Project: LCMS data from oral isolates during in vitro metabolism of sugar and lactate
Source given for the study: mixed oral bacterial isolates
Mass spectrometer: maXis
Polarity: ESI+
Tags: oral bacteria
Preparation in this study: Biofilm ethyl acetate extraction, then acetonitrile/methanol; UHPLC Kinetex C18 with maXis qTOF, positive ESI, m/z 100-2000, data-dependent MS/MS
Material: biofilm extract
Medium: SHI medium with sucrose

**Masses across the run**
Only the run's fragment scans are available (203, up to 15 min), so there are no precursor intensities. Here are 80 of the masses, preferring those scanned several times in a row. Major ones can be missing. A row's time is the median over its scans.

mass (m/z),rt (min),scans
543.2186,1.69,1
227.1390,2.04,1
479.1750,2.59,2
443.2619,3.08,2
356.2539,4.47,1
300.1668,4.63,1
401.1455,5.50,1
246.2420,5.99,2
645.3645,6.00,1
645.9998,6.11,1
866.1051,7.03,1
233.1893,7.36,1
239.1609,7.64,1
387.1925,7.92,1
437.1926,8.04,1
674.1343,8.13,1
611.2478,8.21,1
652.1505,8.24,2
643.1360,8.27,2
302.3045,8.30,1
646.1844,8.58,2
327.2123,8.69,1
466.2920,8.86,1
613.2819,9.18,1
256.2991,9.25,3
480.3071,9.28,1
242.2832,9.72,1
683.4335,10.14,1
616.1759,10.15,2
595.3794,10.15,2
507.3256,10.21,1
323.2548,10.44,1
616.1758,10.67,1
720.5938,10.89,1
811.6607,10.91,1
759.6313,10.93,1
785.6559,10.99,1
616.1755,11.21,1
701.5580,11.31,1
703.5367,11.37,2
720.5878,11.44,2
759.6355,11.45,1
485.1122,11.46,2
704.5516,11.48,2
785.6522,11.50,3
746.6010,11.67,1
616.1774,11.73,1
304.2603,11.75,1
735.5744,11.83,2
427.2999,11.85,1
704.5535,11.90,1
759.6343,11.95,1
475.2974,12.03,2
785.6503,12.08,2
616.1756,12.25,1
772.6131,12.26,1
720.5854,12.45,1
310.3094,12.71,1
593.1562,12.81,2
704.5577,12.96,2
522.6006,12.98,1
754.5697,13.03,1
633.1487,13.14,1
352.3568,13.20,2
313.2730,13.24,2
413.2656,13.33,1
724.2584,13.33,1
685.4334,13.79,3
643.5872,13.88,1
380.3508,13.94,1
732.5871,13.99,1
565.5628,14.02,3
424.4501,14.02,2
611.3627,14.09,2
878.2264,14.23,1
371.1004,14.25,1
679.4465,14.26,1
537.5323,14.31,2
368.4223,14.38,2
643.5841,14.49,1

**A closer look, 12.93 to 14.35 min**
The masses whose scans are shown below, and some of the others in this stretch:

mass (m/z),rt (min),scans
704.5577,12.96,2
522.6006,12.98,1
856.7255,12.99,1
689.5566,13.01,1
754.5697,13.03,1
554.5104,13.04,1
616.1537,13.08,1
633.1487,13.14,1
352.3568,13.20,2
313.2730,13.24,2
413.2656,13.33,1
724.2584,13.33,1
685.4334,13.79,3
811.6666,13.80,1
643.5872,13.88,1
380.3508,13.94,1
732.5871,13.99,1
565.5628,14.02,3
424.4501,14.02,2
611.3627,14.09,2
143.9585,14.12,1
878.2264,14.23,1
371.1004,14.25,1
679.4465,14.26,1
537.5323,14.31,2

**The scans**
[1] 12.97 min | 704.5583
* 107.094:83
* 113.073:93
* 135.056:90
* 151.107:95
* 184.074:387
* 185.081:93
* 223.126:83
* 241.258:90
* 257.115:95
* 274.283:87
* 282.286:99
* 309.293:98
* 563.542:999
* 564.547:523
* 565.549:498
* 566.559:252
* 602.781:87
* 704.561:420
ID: Best ion formula, uncertain: C39H79NO7P+. Likely class: Glycerophospholipids.

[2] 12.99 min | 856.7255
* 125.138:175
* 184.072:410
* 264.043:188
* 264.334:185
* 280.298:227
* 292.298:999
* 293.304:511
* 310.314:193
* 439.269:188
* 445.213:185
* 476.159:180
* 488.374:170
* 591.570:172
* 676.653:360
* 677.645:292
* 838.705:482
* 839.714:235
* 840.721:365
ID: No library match. No formula scored well. Neutral losses: H2O to 838.705, C6H12O6 to 676.653.

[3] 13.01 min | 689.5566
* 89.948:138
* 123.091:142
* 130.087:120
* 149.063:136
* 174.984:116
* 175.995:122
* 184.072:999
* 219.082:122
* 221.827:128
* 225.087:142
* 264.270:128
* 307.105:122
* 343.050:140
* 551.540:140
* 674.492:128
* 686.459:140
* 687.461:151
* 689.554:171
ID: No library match. No formula scored well.

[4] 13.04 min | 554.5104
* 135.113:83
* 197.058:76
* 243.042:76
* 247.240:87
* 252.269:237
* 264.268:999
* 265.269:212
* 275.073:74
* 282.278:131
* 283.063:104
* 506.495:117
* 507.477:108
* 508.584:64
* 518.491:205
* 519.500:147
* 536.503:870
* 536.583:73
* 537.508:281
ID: Probably Cer 34:1;O3, C34H67NO4, as [M+H]+.

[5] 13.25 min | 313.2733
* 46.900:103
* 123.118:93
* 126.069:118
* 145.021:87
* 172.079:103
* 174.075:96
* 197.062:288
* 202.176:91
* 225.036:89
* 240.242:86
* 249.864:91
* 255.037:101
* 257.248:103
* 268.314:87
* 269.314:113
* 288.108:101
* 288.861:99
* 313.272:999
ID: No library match. No formula scored well. By mass alone: 123.118 C9H15+.

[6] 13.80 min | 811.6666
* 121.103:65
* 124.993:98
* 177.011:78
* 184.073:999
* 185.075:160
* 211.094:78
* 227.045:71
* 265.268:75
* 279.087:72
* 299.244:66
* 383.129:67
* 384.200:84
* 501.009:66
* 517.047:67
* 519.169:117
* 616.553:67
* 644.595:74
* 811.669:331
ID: Tentatively the lipid SM 42:3;O2 (C47H91N2O6P, [M+H]+). This scan alone may not settle the call.

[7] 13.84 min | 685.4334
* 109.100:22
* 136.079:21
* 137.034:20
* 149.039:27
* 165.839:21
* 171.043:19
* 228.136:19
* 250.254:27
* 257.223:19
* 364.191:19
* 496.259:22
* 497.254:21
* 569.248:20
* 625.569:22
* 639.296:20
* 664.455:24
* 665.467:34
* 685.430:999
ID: Best ion formula, uncertain: C42H63NaO4P+. Another ion of the same compound would help confirm this.

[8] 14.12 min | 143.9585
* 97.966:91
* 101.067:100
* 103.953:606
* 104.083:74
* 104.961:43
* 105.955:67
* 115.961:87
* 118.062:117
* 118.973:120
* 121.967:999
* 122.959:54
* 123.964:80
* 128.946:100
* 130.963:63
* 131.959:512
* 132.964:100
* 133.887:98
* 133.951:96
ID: Reads as inorganic or metal-containing ion.

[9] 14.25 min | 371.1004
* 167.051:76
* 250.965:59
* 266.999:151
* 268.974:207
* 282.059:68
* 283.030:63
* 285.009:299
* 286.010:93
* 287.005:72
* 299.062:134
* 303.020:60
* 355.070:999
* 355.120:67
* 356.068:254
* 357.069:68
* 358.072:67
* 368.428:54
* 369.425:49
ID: Reads as siloxane background ion.

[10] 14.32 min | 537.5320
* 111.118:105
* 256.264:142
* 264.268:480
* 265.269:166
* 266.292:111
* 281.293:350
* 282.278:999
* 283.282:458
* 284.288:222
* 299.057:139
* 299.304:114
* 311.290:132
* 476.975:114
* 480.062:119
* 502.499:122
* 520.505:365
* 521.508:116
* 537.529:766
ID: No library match. No formula scored well. Neutral losses: NH3 to 520.505. By mass alone: 111.118 C8H15+.

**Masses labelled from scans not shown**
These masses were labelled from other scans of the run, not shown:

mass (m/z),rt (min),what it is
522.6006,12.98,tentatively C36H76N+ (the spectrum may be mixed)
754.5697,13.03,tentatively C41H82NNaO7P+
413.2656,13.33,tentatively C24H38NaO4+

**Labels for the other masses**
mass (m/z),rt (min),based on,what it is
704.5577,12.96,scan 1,tentatively C39H79NO7P+
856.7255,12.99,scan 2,unlabelled
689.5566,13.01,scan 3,unlabelled
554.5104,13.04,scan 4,"likely Cer 34:1;O3, C34H67NO4 [M+H]+"
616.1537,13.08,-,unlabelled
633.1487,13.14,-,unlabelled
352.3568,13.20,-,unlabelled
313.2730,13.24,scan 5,unlabelled
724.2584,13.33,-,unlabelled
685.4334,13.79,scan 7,tentatively C42H63NaO4P+
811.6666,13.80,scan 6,"tentatively SM 42:3;O2, C47H91N2O6P [M+H]+"
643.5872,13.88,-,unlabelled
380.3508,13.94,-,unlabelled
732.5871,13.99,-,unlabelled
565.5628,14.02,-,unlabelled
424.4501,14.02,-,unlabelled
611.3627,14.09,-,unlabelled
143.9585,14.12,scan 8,probably an inorganic or metal-containing ion
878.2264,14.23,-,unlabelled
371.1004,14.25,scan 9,probably a siloxane background ion
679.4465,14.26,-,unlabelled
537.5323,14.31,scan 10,unlabelled